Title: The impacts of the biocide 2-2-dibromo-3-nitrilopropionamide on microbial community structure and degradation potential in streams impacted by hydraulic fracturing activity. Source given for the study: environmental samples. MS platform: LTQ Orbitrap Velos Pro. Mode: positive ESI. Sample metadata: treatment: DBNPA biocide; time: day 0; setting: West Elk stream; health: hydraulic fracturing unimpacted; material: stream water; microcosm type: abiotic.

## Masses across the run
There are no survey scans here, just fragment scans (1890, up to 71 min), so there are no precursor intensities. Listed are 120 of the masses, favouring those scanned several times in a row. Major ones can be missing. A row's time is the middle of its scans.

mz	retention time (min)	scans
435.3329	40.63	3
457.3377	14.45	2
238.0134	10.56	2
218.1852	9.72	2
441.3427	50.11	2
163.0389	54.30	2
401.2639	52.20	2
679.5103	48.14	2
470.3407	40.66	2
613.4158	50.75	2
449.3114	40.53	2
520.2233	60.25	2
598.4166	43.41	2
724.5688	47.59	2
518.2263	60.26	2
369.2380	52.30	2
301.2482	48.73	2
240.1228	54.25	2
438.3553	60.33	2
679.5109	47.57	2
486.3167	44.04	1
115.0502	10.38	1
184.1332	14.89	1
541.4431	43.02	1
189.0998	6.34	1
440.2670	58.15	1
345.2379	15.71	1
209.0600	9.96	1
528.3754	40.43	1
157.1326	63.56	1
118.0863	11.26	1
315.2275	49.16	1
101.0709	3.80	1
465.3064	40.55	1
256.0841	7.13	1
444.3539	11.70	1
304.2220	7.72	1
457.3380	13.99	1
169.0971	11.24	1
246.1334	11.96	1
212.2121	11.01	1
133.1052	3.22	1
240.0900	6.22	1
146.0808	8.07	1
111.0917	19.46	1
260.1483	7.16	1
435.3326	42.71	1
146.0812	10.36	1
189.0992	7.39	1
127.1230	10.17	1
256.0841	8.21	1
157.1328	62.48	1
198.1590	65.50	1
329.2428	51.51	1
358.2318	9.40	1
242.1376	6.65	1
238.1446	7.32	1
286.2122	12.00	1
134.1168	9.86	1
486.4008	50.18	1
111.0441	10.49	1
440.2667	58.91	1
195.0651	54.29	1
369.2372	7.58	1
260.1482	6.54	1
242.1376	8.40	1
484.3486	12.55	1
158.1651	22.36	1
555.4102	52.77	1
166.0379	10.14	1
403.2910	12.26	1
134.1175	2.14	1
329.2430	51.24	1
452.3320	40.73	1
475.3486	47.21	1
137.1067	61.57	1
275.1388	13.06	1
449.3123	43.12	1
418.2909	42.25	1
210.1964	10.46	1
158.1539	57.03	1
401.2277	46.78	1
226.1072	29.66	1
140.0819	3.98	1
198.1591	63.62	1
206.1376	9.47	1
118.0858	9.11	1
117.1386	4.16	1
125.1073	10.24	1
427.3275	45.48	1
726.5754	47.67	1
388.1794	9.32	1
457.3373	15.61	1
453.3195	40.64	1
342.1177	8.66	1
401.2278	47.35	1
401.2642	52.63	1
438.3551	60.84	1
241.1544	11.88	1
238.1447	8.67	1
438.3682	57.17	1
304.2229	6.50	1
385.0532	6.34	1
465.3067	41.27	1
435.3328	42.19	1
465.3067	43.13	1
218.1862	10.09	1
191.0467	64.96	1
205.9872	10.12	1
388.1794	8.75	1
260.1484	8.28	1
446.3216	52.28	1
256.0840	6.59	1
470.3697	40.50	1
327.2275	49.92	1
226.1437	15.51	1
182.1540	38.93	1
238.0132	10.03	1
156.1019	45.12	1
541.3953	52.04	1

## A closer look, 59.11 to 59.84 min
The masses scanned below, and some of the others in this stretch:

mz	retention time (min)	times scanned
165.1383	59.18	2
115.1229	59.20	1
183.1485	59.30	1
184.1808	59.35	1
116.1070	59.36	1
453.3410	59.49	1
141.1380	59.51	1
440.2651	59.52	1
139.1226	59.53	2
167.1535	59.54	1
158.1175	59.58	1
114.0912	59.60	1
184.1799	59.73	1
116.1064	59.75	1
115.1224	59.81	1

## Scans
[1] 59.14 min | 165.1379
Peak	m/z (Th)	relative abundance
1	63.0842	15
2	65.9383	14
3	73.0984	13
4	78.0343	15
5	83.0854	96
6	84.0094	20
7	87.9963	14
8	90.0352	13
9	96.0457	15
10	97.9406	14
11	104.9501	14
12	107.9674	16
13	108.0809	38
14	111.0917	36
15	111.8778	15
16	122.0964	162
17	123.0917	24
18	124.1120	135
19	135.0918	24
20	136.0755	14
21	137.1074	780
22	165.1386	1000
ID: Tentative composition C10H17N2+. Confidence 0.54.
Assigned peaks:
m/z 165.1386 precursor
m/z 137.1074 C8H13N2+ loss of C2H4
m/z 124.1120 C8H14N+ loss of C2H3N
m/z 122.0964 C8H12N+ loss of C2H5N
m/z 111.0917 C6H11N2+ loss of C4H6
m/z 108.0809 C7H10N+ loss of C3H7N
m/z 83.0854 C6H11+ loss of C4H6N2
Structure candidates for C10H16N2 [M+H]+, most likely first:
9% decanedinitrile, N#CCCCCCCCCC#N
8% C1=C(C2=NCCCC2)CCCN1
83% not listed

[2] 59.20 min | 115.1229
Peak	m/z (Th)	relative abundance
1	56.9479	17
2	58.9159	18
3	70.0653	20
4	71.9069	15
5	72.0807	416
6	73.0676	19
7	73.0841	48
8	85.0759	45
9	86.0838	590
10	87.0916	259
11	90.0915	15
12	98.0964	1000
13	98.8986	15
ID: Likely formula C6H14N2 ([M+H]+, ion C6H15N2+). Confidence 0.97.
Assigned peaks:
m/z 98.0964 C6H12N+ loss of NH3
m/z 87.0916 C4H11N2+ loss of C2H4
m/z 85.0759 C4H9N2+ loss of C2H6
m/z 72.0807 C4H10N+ loss of C2H5N

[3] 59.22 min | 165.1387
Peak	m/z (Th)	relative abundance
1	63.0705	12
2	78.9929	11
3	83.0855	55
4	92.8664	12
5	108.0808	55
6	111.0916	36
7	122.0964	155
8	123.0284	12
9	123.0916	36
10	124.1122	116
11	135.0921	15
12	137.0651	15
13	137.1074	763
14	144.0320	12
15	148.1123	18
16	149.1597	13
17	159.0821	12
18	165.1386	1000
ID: Likely formula C10H16N2 ([M+H]+, ion C10H17N2+). Confidence 0.89.
Assigned peaks:
m/z 165.1386 precursor
m/z 137.1074 C8H13N2+ loss of C2H4
m/z 124.1122 C8H14N+ loss of C2H3N
m/z 123.0916 C7H11N2+ loss of C3H6
m/z 122.0964 C8H12N+ loss of C2H5N
m/z 111.0916 C6H11N2+ loss of C4H6
m/z 108.0808 C7H10N+ loss of C3H7N
m/z 83.0855 C6H11+ loss of C4H6N2

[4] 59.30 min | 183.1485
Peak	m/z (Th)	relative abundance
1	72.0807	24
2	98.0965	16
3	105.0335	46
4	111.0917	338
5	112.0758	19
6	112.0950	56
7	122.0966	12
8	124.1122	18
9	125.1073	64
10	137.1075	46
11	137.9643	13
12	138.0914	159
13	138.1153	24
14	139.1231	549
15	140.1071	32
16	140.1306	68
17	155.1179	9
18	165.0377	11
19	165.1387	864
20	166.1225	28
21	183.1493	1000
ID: Ion formula C10H19N2O+; adduct and structure open. Confidence 1.00.
Assigned peaks:
m/z 183.1493 precursor
m/z 165.1387 C10H17N2+ loss of H2O
m/z 139.1231 C8H15N2+ loss of C2H4O
m/z 138.0914 C8H12NO+ loss of C2H7N
m/z 137.1075 C8H13N2+ loss of C2H6O
m/z 125.1073 C7H13N2+ loss of C3H6O
m/z 111.0917 C6H11N2+ loss of C4H8O

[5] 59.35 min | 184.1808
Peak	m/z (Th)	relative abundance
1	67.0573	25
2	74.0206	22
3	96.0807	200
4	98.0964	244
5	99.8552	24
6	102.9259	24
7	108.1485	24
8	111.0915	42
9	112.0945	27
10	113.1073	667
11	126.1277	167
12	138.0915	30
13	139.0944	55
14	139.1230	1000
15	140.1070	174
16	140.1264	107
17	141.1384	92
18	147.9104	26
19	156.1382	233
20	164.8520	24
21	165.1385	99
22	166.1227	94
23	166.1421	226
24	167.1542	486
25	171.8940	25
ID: Ion formula C10H22N3+; adduct and structure open. Confidence 1.00.
Assigned peaks:
m/z 167.1542 C10H19N2+ loss of NH3
m/z 141.1384 C8H17N2+ loss of C2H5N
m/z 139.1230 C8H15N2+ loss of C2H7N
m/z 126.1277 C8H16N+ loss of C2H6N2
m/z 113.1073 C6H13N2+ loss of C4H9N
m/z 111.0915 C6H11N2+ loss of C4H11N
m/z 98.0964 C6H12N+ loss of C4H10N2
m/z 96.0807 C6H10N+ loss of C4H12N2

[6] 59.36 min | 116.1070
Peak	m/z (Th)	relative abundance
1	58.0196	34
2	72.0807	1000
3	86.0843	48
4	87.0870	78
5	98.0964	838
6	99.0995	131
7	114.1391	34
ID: Ion formula C6H14NO+; adduct and structure open. Confidence 1.00.
Assigned peaks:
m/z 98.0964 C6H12N+ loss of H2O
m/z 72.0807 C4H10N+ loss of C2H4O

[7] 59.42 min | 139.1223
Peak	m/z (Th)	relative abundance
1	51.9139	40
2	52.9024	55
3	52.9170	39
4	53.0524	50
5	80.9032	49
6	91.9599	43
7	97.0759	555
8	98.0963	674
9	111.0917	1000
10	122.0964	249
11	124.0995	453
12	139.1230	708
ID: Ion formula C8H15N2+; adduct and structure open. Confidence 1.00.
Assigned peaks:
m/z 139.1230 precursor
m/z 122.0964 C8H12N+ loss of NH3
m/z 111.0917 C6H11N2+ loss of C2H4
m/z 98.0963 C6H12N+ loss of C2H3N
m/z 97.0759 C5H9N2+ loss of C3H6

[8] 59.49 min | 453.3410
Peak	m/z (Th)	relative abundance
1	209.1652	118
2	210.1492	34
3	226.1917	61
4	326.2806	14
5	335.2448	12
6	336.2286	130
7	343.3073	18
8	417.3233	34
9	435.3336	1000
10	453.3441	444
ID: Tentatively O=C1CCCCC(=O)NCCCCCCNC(=O)CCCCC(=O)NCCCCCCN1 (C24H44N4O4, [M+H]+). Confidence 0.64. Class: Lactams.
Assigned peaks:
m/z 453.3441 precursor
m/z 435.3336 C24H43N4O3+ loss of H2O
m/z 336.2286 C18H30N3O3+
m/z 226.1917 C12H24N3O+
m/z 209.1652 C12H21N2O+
Structure candidates for C24H44N4O4 [M+H]+, most likely first:
64% O=C1CCCCC(=O)NCCCCCCNC(=O)CCCCC(=O)NCCCCCCN1
8% O=C1CCCCCNC(=O)CCCCCNC(=O)CCCCCNC(=O)CCCCCN1
28% not listed

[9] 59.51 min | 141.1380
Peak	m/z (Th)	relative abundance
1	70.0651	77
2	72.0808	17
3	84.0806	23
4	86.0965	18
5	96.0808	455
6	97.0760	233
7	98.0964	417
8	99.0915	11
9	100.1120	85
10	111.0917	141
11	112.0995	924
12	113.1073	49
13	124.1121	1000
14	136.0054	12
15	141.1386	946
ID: Likely formula C8H16N2 ([M+H]+, ion C8H17N2+). Confidence 0.98.
Assigned peaks:
m/z 141.1386 precursor
m/z 124.1121 C8H14N+ loss of NH3
m/z 113.1073 C6H13N2+ loss of C2H4
m/z 111.0917 C6H11N2+ loss of C2H6
m/z 100.1120 C6H14N+ loss of C2H3N
m/z 98.0964 C6H12N+ loss of C2H5N
m/z 97.0760 C5H9N2+ loss of C3H8
m/z 96.0808 C6H10N+ loss of C2H7N
m/z 70.0651 C4H8N+ loss of C4H9N

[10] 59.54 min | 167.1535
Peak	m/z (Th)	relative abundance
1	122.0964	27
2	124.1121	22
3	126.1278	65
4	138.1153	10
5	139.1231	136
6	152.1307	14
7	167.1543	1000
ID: Ion formula C10H19N2+; adduct and structure open. Confidence 1.00.
Assigned peaks:
m/z 167.1543 precursor
m/z 139.1231 C8H15N2+ loss of C2H4
m/z 126.1278 C8H16N+ loss of C2H3N
m/z 124.1121 C8H14N+ loss of C2H5N
m/z 122.0964 C8H12N+ loss of C2H7N

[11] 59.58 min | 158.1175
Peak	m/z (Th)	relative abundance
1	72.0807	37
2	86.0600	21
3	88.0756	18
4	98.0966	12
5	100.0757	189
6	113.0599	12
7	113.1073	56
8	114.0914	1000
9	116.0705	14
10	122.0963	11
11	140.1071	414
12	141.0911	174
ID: Likely formula C8H15NO2 ([M+H]+, ion C8H16NO2+). Confidence 0.88.
Assigned peaks:
m/z 141.0911 C8H13O2+ loss of NH3
m/z 140.1071 C8H14NO+ loss of H2O
m/z 114.0914 C6H12NO+ loss of C2H4O
m/z 100.0757 C5H10NO+ loss of C3H6O

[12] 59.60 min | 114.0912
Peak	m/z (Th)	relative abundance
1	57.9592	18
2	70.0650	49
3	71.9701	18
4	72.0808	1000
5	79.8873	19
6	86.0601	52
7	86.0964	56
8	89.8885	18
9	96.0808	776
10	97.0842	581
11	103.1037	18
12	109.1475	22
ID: Likely formula C6H11NO ([M+H]+, ion C6H12NO+). Confidence 0.96.
Assigned peaks:
m/z 96.0808 C6H10N+ loss of H2O
m/z 86.0964 C5H12N+ loss of CO
m/z 86.0601 C4H8NO+ loss of C2H4
m/z 72.0808 C4H10N+ loss of C2H2O
m/z 70.0650 C4H8N+ loss of C2H4O

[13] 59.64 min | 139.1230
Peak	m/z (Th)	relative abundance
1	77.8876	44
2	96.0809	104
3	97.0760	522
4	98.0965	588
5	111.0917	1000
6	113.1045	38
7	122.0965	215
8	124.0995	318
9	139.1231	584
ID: Ion formula C8H15N2+; adduct and structure open. Confidence 1.00.
Assigned peaks:
m/z 139.1231 precursor
m/z 122.0965 C8H12N+ loss of NH3
m/z 111.0917 C6H11N2+ loss of C2H4
m/z 98.0965 C6H12N+ loss of C2H3N
m/z 97.0760 C5H9N2+ loss of C3H6
m/z 96.0809 C6H10N+ loss of C2H5N

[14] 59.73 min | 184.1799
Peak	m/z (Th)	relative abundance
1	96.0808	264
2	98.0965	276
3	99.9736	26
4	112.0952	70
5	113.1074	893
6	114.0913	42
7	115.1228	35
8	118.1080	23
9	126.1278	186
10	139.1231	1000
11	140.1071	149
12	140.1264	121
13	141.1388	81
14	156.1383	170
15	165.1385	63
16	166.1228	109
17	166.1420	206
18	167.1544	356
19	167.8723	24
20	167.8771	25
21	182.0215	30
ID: Ion formula C10H22N3+; adduct and structure open. Confidence 1.00.
Assigned peaks:
m/z 167.1544 C10H19N2+ loss of NH3
m/z 141.1388 C8H17N2+ loss of C2H5N
m/z 139.1231 C8H15N2+ loss of C2H7N
m/z 126.1278 C8H16N+ loss of C2H6N2
m/z 113.1074 C6H13N2+ loss of C4H9N
m/z 98.0965 C6H12N+ loss of C4H10N2
m/z 96.0808 C6H10N+ loss of C4H12N2

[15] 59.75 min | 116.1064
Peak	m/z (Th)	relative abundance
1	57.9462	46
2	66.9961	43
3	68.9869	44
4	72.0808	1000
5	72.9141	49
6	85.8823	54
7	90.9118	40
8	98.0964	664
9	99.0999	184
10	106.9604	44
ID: Mass differences fit H2O to 98.0964. Ranked ion formulas (unconfirmed): C6H14NO+, score 0.85. The first would be C6H13NO as [M+H]+. If C6H14NO+: assigned product ions: 98.0964 C6H12N+, 72.0808 C4H10N+. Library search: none.

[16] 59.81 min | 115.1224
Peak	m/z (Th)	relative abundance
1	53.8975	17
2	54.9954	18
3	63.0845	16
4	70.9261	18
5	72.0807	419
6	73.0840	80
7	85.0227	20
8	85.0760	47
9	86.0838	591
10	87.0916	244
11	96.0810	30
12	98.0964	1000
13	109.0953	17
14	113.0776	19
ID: Likely formula C6H14N2 ([M+H]+, ion C6H15N2+). Confidence 0.97.
Assigned peaks:
m/z 98.0964 C6H12N+ loss of NH3
m/z 87.0916 C4H11N2+ loss of C2H4
m/z 85.0760 C4H9N2+ loss of C2H6
m/z 72.0807 C4H10N+ loss of C2H5N

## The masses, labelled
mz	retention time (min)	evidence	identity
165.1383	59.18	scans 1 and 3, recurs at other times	probably C10H16N2 [M+H]+ (perhaps background, or a peak's tail)
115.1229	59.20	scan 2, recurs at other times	probably C6H14N2 [M+H]+ (perhaps background, or a peak's tail)
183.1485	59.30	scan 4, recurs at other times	C10H19N2O+ (perhaps background, or a peak's tail)
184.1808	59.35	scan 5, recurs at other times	C10H22N3+ (perhaps background, or a peak's tail)
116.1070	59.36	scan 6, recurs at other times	C6H14NO+ (perhaps background, or a peak's tail)
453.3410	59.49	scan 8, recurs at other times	tentatively O=C1CCCCC(=O)NCCCCCCNC(=O)CCCCC(=O)NCCCCCCN1, C24H44N4O4 [M+H]+, usually a lab contaminant (perhaps background, or a peak's tail)
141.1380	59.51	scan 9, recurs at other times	probably C8H16N2 [M+H]+ (perhaps background, or a peak's tail)
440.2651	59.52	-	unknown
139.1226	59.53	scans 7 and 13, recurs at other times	C8H15N2+ (perhaps background, or a peak's tail)
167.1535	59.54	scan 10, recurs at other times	C10H19N2+ (perhaps background, or a peak's tail)
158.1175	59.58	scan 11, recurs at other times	probably C8H15NO2 [M+H]+ (perhaps background, or a peak's tail)
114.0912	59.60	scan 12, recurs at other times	probably C6H11NO [M+H]+ (perhaps background, or a peak's tail)
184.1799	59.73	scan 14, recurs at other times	C10H22N3+ (perhaps background, or a peak's tail)
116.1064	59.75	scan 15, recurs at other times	unknown (perhaps background, or a peak's tail)
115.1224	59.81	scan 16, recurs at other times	probably C6H14N2 [M+H]+ (perhaps background, or a peak's tail)